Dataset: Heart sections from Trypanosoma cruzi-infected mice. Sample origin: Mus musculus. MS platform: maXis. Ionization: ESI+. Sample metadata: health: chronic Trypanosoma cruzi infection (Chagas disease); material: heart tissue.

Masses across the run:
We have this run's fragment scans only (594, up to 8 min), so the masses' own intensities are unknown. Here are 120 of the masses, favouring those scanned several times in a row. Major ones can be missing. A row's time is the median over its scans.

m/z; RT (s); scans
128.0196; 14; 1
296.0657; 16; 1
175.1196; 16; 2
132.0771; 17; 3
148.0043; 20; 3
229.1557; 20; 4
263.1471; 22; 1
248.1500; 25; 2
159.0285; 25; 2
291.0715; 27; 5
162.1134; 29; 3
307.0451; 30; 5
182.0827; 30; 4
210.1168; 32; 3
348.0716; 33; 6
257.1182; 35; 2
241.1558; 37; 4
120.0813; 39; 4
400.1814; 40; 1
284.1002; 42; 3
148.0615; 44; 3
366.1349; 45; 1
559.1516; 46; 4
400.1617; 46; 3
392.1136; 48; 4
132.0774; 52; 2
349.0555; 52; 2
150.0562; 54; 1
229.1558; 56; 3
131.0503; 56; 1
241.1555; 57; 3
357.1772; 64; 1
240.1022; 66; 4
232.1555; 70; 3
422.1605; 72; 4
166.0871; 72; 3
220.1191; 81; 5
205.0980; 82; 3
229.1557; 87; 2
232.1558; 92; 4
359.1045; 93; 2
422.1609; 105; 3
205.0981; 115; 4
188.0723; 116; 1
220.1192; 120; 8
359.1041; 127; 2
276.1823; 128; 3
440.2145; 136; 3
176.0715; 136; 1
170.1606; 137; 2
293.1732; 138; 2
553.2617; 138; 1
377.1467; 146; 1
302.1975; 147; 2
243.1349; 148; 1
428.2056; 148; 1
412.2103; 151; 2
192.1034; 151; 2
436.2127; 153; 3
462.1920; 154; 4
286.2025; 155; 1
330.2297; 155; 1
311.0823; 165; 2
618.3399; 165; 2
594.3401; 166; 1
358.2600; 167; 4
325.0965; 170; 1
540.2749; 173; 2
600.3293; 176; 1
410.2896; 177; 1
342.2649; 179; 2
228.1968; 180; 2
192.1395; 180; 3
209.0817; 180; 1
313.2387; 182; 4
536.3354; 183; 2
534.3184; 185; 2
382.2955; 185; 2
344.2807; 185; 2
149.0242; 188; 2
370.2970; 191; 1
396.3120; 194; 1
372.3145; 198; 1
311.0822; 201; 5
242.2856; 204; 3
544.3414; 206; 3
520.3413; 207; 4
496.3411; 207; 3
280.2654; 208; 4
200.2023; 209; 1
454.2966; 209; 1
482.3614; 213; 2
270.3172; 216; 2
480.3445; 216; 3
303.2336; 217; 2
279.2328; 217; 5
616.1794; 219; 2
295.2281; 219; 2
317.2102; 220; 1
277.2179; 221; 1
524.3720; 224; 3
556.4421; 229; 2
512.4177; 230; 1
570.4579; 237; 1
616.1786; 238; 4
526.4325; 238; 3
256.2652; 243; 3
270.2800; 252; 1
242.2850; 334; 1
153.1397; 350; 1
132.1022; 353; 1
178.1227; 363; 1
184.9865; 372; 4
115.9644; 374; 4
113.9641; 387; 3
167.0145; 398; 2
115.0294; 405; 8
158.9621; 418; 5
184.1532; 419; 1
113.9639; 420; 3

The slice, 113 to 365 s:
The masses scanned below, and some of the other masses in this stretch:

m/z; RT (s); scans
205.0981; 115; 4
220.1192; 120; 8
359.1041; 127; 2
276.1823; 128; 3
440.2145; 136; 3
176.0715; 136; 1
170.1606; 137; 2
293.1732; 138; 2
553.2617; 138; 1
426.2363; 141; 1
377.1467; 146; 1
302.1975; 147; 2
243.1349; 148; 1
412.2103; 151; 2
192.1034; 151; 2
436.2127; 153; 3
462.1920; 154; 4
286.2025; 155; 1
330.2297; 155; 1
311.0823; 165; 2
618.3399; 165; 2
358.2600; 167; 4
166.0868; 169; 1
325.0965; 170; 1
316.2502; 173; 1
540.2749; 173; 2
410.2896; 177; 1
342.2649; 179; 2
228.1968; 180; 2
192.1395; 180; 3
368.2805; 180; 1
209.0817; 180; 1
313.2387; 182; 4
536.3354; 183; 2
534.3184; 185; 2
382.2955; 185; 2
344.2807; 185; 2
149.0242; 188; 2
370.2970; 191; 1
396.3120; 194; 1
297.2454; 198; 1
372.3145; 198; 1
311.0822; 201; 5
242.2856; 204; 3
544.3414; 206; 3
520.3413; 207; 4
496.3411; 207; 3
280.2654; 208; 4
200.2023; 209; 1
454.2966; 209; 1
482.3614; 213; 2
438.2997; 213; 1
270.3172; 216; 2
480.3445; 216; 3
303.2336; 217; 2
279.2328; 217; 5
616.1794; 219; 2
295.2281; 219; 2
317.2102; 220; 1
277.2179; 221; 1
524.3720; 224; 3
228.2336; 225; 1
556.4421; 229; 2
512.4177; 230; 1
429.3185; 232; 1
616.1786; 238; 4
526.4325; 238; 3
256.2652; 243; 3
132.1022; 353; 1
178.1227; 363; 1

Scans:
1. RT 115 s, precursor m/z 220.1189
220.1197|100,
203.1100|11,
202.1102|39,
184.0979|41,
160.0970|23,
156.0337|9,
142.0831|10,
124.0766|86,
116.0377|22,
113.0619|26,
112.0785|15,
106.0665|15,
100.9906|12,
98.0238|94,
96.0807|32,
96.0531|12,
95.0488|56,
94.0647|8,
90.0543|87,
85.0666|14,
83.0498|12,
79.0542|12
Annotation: [M+H]+ of C9H17NO5: pantothenic acid, CC(C)(CO)C(O)C(=O)NCCC(=O)O. (p = 0.90). Class: Organooxygen compounds.
Candidates for C9H17NO5 [M+H]+, with the chance of each: pantothenic acid, CC(C)(CO)C(O)C(=O)NCCC(=O)O, p=90% | none of these, p=10%
Fragment ions: 220.1197 precursor | 184.0979 C9H14NO3+ (loss of 2 H2O) | 160.0970 C7H14NO3+ (loss of C2H4O2) | 124.0766 C7H10NO+ | 106.0665 C7H8N+ | 98.0238 C4H4NO2+ | 96.0807 C6H10N+ | 95.0488 C6H7O+ | 94.0647 C6H8N+ | 90.0543 C3H8NO2+ | 85.0666 C5H9O+ | 83.0498 C5H7O+ | 79.0542 C6H7+

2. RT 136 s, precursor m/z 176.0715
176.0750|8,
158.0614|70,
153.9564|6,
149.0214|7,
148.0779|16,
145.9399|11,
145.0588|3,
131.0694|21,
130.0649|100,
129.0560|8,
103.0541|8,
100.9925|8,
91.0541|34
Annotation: Ion C10H10NO2+, likely [M+H]+ of C10H9NO2; structure open. (p = 0.91).
Fragment ions: 158.0614 C10H8NO+ (loss of H2O) | 130.0649 C9H8N+ (loss of CH2O2) | 103.0541 C8H7+ (loss of C2H3NO2) | 91.0541 C7H7+ (loss of C3H3NO2)

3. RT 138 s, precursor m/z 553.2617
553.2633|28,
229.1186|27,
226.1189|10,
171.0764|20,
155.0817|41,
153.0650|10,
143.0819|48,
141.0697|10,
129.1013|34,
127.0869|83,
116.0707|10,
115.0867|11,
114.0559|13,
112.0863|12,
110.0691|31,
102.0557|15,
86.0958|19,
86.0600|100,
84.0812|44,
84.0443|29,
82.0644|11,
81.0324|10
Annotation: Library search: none. No formula scored well. Small ions: 116.0707 C5H10NO2+, 115.0867 C5H11N2O+, 114.0559 C5H8NO2+, 102.0557 C4H8NO2+, 86.0958 C5H12N+, 86.0600 C4H8NO+, 84.0812 C5H10N+.

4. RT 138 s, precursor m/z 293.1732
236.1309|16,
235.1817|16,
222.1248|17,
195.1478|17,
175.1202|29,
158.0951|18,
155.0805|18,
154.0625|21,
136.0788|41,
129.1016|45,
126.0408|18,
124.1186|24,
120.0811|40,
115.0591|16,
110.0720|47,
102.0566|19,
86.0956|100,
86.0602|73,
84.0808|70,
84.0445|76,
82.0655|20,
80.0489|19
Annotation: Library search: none. No formula scored well. Small ions: 102.0566 C4H8NO2+, 86.0956 C5H12N+, 86.0602 C4H8NO+, 84.0808 C5H10N+, 82.0655 C5H8N+.

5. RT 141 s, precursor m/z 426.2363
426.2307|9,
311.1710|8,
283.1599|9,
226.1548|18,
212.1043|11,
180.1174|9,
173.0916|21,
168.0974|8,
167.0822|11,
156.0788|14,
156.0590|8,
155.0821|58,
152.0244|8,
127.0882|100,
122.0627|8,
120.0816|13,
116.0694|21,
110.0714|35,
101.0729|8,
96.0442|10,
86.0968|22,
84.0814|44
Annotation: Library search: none. No formula scored well. Small ions: 127.0882 C6H11N2O+, 120.0816 C8H10N+, 116.0694 C5H10NO2+, 86.0968 C5H12N+, 84.0814 C5H10N+.

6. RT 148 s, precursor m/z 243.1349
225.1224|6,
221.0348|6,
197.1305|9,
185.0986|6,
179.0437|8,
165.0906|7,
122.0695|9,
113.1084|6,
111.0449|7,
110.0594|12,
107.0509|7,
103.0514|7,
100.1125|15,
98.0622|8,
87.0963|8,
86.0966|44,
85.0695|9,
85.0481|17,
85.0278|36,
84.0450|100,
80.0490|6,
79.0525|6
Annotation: Ion C11H19N2O4+, likely [M+H]+ of C11H18N2O4; structure open. (p = 0.82).
Candidates for C11H18N2O4 [M+H]+, with the chance of each: Pyroglutamylleucine, CC(C)CC(NC(=O)C1CCC(=O)N1)C(=O)O, p=10% | CC(C)CC1NC(=O)C(CCC(=O)O)NC1=O, p=5% | none of these, p=85%
Fragment ions: 225.1224 C11H17N2O3+ (loss of H2O) | 197.1305 C10H17N2O2+ (loss of CH2O2) | 165.0906 C10H13O2+ (loss of CH6N2O2) | 113.1084 C6H13N2+ | 111.0449 C6H7O2+ | 110.0594 C6H8NO+ | 107.0509 C7H7O+ | 103.0514 C3H7N2O2+ | 100.1125 C6H14N+ | 86.0966 C5H12N+ | 85.0278 C4H5O2+ | 84.0450 C4H6NO+ | 80.0490 C5H6N+

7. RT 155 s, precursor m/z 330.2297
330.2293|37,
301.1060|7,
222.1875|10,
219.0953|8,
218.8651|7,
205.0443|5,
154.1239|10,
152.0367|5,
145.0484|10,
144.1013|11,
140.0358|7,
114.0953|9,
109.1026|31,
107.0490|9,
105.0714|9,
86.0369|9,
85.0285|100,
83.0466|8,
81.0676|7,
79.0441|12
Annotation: Lipid: CAR 10:1;O (C17H31NO5, [M+H]+). The places of the oxygens and of any double bond are not determined.
Fragment ions: 330.2293 precursor | 222.1875 C14H24NO+ | 154.1239 C9H16NO+ | 145.0484 C6H9O4+ | 144.1013 C7H14NO2+ | 140.0358 C6H6NO3+ | 109.1026 C8H13+ | 107.0490 C7H7O+ | 105.0714 C8H9+ | 85.0285 C4H5O2+

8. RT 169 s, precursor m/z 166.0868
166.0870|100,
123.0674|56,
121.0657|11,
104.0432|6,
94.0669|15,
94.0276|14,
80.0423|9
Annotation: Ion C9H12NO2+, likely [M+H]+ of C9H11NO2; structure open. (p = 0.95).
Candidates for C9H11NO2 [M+H]+, with the chance of each: Cc1cc(NC=O)cc(C)c1O (in silico), p=6% | Cc1cc(NC=O)cc(O)c1C (in silico), p=3% | COc1cc2n(c(=O)c1)CCC2 (in silico), p=3% | none of these, p=88%
Fragment ions: 166.0870 precursor | 121.0657 C8H9O+ (loss of CH3NO) | 94.0669 C6H8N+ (loss of C3H4O2) | 94.0276 C5H4NO+ (loss of C4H8O)

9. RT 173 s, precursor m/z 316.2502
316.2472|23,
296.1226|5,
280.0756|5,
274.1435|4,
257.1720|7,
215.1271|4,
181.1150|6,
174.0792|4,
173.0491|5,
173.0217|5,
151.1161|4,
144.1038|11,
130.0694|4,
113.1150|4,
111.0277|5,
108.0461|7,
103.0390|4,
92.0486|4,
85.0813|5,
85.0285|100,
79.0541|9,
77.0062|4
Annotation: [M+H]+ of CAR 10:0, C17H33NO4 (rule-based lipid annotation). The spectrum gives chain length, not branching or attachment site.
Fragment ions: 316.2472 precursor | 144.1038 C7H14NO2+ | 108.0461 C6H6NO+ | 85.0285 C4H5O2+ | 79.0541 C6H7+

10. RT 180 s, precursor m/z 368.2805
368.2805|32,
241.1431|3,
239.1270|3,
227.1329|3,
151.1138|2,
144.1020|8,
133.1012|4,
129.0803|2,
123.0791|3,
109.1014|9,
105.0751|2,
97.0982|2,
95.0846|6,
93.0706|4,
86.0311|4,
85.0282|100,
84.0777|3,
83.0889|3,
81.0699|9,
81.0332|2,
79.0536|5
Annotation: The ion is C21H38NO4+. (p = 1.00). Class: Fatty Acyls.
Fragment ions: 368.2805 precursor | 144.1020 C7H14NO2+ | 109.1014 C8H13+ | 95.0846 C7H11+ | 85.0282 C4H5O2+ | 81.0699 C6H9+ | 79.0536 C6H7+

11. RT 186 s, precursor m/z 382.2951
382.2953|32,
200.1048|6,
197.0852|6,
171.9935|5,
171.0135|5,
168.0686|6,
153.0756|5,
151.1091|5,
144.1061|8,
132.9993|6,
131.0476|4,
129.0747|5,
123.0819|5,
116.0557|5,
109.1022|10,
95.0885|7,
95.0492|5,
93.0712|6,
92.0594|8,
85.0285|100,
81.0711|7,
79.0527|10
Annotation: The ion is C22H40NO4+. (p = 0.96). Class: Fatty Acyls.
Fragment ions: 382.2953 precursor | 123.0819 C8H11O+ | 109.1022 C8H13+ | 95.0492 C6H7O+ | 93.0712 C7H9+ | 85.0285 C4H5O2+ | 81.0711 C6H9+ | 79.0527 C6H7+

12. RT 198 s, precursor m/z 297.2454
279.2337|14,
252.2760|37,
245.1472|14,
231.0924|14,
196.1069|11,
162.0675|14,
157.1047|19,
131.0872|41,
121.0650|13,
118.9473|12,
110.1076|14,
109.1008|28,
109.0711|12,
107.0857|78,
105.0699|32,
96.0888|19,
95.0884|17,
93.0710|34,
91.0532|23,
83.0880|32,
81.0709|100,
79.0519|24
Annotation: Ion formula probably C18H33O3+. (p = 0.76).
Fragment ions: 279.2337 C18H31O2+ (loss of H2O) | 131.0872 C10H11+ | 121.0650 C8H9O+ | 109.1008 C8H13+ | 107.0857 C8H11+ | 105.0699 C8H9+ | 93.0710 C7H9+ | 91.0532 C7H7+ | 81.0709 C6H9+

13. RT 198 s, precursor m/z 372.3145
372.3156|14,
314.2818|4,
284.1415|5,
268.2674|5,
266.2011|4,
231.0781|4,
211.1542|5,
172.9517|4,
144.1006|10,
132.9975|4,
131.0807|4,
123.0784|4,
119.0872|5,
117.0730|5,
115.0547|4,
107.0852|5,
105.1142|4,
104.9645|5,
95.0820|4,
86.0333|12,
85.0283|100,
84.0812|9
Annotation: Ion formula probably C21H42NO4+. (p = 0.84). Class: Fatty Acyls.
Fragment ions: 372.3156 precursor | 144.1006 C7H14NO2+ | 119.0872 C9H11+ | 115.0547 C9H7+ | 107.0852 C8H11+ | 85.0283 C4H5O2+ | 84.0812 C5H10N+

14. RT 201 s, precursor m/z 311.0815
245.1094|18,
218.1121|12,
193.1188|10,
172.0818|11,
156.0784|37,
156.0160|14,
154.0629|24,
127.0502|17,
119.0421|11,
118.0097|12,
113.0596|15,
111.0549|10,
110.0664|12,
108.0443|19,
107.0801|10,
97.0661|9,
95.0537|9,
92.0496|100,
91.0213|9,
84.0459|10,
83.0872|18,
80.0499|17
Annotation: [M+H]+ of C12H14N4O4S, probably Sulfadimethoxine, COc1cc(NS(=O)(=O)c2ccc(N)cc2)nc(OC)n1. (p = 0.81). Class: Benzene and substituted derivatives.
Candidates for C12H14N4O4S [M+H]+, with the chance of each: Sulfadimethoxine, COc1cc(NS(=O)(=O)c2ccc(N)cc2)nc(OC)n1, p=81% | sulphamoprine, COc1cc(OC)nc(NS(=O)(=O)c2ccc(N)cc2)n1, p=7% | Sulfadoxine, COc1ncnc(NS(=O)(=O)c2ccc(N)cc2)c1OC, p=6% | none of these, p=6%
Fragment ions: 127.0502 C5H7N2O2+ | 113.0596 C6H9O2+ | 111.0549 C5H7N2O+ | 108.0443 C6H6NO+ | 97.0661 C6H9O+ | 92.0496 C6H6N+ | 91.0213 C3H7OS+ | 84.0459 C4H6NO+ | 83.0872 C6H11+ | 80.0499 C5H6N+

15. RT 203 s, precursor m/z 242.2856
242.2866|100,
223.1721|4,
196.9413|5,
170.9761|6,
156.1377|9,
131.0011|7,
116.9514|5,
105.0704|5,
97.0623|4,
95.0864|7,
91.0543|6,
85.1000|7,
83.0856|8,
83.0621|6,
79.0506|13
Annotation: Ion formula probably C16H36N+. This scan alone may not settle the call.

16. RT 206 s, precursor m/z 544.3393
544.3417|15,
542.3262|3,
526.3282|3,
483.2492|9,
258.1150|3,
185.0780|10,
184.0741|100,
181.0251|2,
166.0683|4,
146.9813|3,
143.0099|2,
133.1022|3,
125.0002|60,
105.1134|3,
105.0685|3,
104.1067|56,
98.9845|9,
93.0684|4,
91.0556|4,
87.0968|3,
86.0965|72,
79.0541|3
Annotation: A weak lead: LPC 20:4, C28H50NO7P, [M+H]+. (p = 0.60).
Fragment ions: 544.3417 precursor | 184.0741 C5H15NO4P+ | 125.0002 C2H6O4P+ | 104.1067 C5H14NO+ | 98.9845 H4O4P+ | 86.0965 C5H12N+

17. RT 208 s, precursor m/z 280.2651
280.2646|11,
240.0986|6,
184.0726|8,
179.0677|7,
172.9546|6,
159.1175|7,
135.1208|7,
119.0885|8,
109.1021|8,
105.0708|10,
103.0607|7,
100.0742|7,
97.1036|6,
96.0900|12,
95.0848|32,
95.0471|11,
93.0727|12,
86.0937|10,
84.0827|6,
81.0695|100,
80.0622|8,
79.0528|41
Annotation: The ion is C18H34NO+. (p = 0.99).
Fragment ions: 280.2646 precursor | 109.1021 C8H13+ | 105.0708 C8H9+ | 95.0848 C7H11+ | 81.0695 C6H9+ | 79.0528 C6H7+

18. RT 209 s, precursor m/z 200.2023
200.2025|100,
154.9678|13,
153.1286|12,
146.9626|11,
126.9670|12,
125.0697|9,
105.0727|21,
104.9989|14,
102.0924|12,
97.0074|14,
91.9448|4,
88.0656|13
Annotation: Ion formula probably C12H26NO+. This scan alone may not settle the call.

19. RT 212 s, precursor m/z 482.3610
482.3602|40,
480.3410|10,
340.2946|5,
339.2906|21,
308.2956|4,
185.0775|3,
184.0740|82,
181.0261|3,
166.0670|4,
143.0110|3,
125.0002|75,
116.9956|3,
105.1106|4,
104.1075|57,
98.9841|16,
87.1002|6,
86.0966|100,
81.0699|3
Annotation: C24H52NO6P, [M+H]+: LPC O-16:0 or an isomer (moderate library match). Belongs to ether lysophosphatidylcholine.
Fragment ions: 482.3602 precursor | 184.0740 C5H15NO4P+ | 125.0002 C2H6O4P+ | 104.1075 C5H14NO+ | 98.9841 H4O4P+ | 86.0966 C5H12N+

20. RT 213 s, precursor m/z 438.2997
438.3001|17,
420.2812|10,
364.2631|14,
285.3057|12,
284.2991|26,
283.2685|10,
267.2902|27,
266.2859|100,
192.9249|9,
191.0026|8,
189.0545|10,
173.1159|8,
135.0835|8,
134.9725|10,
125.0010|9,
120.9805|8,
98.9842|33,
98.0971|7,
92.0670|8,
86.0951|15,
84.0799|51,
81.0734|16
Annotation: A weak lead: LPE O-16:1, C21H44NO6P, [M+H]+. (p = 0.61).
Fragment ions: 438.3001 precursor | 364.2631 C18H39NO4P+ (loss of C3H6O2) | 266.2859 C18H36N+ | 173.1159 C9H17O3+ | 125.0010 C2H6O4P+ | 98.9842 H4O4P+ | 98.0971 C6H12N+ | 86.0951 C5H12N+ | 84.0799 C5H10N+

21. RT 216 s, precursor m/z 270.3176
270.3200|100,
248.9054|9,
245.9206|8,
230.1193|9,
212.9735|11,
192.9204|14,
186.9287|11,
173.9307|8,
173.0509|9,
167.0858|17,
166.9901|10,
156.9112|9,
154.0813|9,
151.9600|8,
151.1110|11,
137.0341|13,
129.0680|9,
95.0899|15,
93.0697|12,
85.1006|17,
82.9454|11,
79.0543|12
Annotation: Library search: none. No formula scored well. Small ions: 85.1006 C6H13+.

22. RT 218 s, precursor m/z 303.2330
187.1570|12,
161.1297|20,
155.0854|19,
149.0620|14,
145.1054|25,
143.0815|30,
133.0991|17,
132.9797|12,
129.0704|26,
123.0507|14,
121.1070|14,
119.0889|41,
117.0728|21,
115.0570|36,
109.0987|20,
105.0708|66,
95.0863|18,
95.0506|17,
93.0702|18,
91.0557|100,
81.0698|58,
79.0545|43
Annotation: The ion is C20H31O2+.

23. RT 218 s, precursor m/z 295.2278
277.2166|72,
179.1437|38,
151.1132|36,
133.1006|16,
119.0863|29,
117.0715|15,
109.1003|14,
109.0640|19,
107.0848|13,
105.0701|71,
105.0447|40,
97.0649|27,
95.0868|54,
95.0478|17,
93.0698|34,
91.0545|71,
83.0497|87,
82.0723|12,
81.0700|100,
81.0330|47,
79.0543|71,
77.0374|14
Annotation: A weak lead: FA 18:3;O, C18H30O3, [M+H]+. (p = 0.60).
Fragment ions: 277.2166 C18H29O2+ (loss of H2O) | 179.1437 C12H19O+ | 151.1132 C10H15O+ | 133.1006 C10H13+ | 119.0863 C9H11+ | 117.0715 C9H9+ | 109.1003 C8H13+ | 109.0640 C7H9O+ | 107.0848 C8H11+ | 105.0701 C8H9+ | 97.0649 C6H9O+ | 95.0868 C7H11+ | 95.0478 C6H7O+ | 93.0698 C7H9+ | 91.0545 C7H7+ | 83.0497 C5H7O+ | 81.0700 C6H9+ | 81.0330 C5H5O+ | 79.0543 C6H7+ | 77.0374 C6H5+

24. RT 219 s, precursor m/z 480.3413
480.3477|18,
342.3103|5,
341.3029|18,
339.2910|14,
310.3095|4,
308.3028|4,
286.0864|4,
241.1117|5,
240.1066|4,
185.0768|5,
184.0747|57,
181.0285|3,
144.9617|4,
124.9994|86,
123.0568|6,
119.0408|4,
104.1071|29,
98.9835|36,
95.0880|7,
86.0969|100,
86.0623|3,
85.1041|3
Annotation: [M+H]+ of C24H50NO6P. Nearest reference: LPC O-16:1; the fit is partial. Double-bond position and branching are not determined. Class: ether lysophosphatidylcholine.
Fragment ions: 480.3477 precursor | 341.3029 C21H41O3+ | 339.2910 C21H39O3+ | 124.9994 C2H6O4P+ | 104.1071 C5H14NO+ | 98.9835 H4O4P+ | 86.0969 C5H12N+

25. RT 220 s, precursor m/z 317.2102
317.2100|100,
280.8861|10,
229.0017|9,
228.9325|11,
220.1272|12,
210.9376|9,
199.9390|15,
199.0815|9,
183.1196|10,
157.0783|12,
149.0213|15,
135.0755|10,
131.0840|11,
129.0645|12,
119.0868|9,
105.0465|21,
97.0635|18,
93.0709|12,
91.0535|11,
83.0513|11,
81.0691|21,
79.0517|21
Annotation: Elutes with scan 23, and together they fit one molecule, C18H30O3, as [M+H]+ there and [M+Na]+ here. Going by this scan only: The ion is C20H29O3+. This scan alone may not settle the call.

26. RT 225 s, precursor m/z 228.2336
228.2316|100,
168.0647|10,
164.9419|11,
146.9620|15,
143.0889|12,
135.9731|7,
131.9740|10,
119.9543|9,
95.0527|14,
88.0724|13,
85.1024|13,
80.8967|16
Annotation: The ion is C14H30NO+. This scan alone may not settle the call.

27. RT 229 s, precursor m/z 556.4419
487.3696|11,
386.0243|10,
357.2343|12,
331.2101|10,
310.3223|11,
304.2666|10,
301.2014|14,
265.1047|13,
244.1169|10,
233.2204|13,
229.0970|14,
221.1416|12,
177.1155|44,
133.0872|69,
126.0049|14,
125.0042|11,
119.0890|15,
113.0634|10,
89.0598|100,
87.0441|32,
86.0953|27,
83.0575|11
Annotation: Ion formula probably C28H62NO9+. (p = 0.84).
Fragment ions: 304.2666 C20H34NO+ | 301.2014 C16H29O5+ | 244.1169 C11H18NO5+ | 133.0872 C6H13O3+ | 89.0598 C4H9O2+ | 87.0441 C4H7O2+

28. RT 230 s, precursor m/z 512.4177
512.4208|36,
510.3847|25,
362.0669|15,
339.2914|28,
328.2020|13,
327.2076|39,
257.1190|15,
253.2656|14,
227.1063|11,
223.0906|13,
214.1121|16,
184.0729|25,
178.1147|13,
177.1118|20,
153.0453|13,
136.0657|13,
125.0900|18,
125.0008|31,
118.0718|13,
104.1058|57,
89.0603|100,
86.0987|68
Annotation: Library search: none. No formula scored well. Small ions: 104.1058 C5H14NO+, 89.0603 C4H9O2+.

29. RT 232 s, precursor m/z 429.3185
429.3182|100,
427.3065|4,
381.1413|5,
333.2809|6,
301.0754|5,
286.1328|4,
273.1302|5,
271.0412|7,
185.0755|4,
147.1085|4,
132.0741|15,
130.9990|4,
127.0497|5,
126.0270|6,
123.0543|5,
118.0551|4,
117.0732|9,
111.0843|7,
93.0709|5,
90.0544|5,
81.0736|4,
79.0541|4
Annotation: Ion formula probably C22H46NaO6+. This ion alone may not settle the call.

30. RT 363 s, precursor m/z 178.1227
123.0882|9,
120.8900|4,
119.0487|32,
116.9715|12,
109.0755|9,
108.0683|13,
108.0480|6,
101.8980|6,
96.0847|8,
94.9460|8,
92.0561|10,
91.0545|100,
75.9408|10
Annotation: The ion is C11H16NO+. This scan alone may not settle the call. (p = 0.97).
Fragment ions: 119.0487 C8H7O+ (loss of C3H9N) | 91.0545 C7H7+ (loss of C4H9NO)

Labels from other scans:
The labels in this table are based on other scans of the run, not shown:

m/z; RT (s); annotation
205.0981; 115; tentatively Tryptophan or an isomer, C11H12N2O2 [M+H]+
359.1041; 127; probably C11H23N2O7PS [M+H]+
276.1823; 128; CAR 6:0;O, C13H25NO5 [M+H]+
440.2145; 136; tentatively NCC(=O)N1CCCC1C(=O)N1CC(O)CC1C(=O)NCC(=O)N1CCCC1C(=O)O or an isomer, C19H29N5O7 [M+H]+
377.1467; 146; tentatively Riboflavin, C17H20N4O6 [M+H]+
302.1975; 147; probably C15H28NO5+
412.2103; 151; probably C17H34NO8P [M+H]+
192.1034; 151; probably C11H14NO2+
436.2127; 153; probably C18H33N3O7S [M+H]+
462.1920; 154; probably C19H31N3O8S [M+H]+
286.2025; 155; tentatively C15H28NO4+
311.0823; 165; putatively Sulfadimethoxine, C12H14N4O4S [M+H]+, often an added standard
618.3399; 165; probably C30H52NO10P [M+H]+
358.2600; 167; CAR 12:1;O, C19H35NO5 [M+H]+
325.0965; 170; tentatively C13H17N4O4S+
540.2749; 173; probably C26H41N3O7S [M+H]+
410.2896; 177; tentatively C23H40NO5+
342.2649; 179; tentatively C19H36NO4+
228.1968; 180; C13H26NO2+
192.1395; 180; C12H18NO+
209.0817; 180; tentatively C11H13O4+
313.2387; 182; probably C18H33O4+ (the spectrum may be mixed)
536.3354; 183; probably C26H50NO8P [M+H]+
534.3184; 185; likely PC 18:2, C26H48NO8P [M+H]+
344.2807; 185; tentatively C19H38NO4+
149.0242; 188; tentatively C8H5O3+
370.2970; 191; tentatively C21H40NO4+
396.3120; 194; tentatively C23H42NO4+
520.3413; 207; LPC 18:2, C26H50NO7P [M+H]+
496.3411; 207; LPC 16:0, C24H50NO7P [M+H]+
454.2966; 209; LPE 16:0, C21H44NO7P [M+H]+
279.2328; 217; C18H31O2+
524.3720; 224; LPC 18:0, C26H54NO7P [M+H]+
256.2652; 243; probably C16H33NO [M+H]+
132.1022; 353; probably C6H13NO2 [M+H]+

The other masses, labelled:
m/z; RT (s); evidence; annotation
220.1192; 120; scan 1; pantothenic acid, C9H17NO5 [M+H]+
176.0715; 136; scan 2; probably C10H9NO2 [M+H]+
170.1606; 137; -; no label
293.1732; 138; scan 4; no label
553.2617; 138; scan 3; no label
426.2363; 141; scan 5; no label
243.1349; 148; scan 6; probably C11H18N2O4 [M+H]+
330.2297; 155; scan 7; CAR 10:1;O, C17H31NO5 [M+H]+
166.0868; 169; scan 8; probably C9H11NO2 [M+H]+
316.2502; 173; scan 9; CAR 10:0, C17H33NO4 [M+H]+
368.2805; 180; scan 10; C21H38NO4+
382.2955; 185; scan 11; C22H40NO4+
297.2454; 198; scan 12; tentatively C18H33O3+
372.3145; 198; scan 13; tentatively C21H42NO4+
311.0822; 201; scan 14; likely Sulfadimethoxine, C12H14N4O4S [M+H]+, often an added standard
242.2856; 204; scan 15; tentatively C16H36N+
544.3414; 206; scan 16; tentatively LPC 20:4, C28H50NO7P [M+H]+
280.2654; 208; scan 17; C18H34NO+
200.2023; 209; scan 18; tentatively C12H26NO+
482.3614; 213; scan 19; tentatively LPC O-16:0 or an isomer, C24H52NO6P [M+H]+
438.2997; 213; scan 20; tentatively LPE O-16:1, C21H44NO6P [M+H]+
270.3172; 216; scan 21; no label
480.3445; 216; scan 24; tentatively LPC O-16:1 or an isomer, C24H50NO6P [M+H]+
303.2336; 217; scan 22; probably C20H31O2+
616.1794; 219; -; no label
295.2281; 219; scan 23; tentatively FA 18:3;O, C18H30O3 [M+H]+
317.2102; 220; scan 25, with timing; probably C20H29O3+, though it may just be [M+Na]+ of the molecule that gives 295.2281 (tentatively FA 18:3;O)
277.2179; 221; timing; probably [M+H-H2O]+ of the molecule that gives 295.2281 (tentatively FA 18:3;O)
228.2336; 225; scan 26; probably C14H30NO+
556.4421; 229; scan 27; tentatively C28H62NO9+
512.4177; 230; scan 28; no label
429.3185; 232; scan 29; tentatively C22H46NaO6+
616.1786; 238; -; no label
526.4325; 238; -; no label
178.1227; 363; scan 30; probably C11H16NO+

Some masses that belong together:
- At 219 s, 2 masses probably come from one molecule, tentatively FA 18:3;O (C18H30O3): 295.2281 [M+H]+ and 277.2179 [M+H-H2O]+.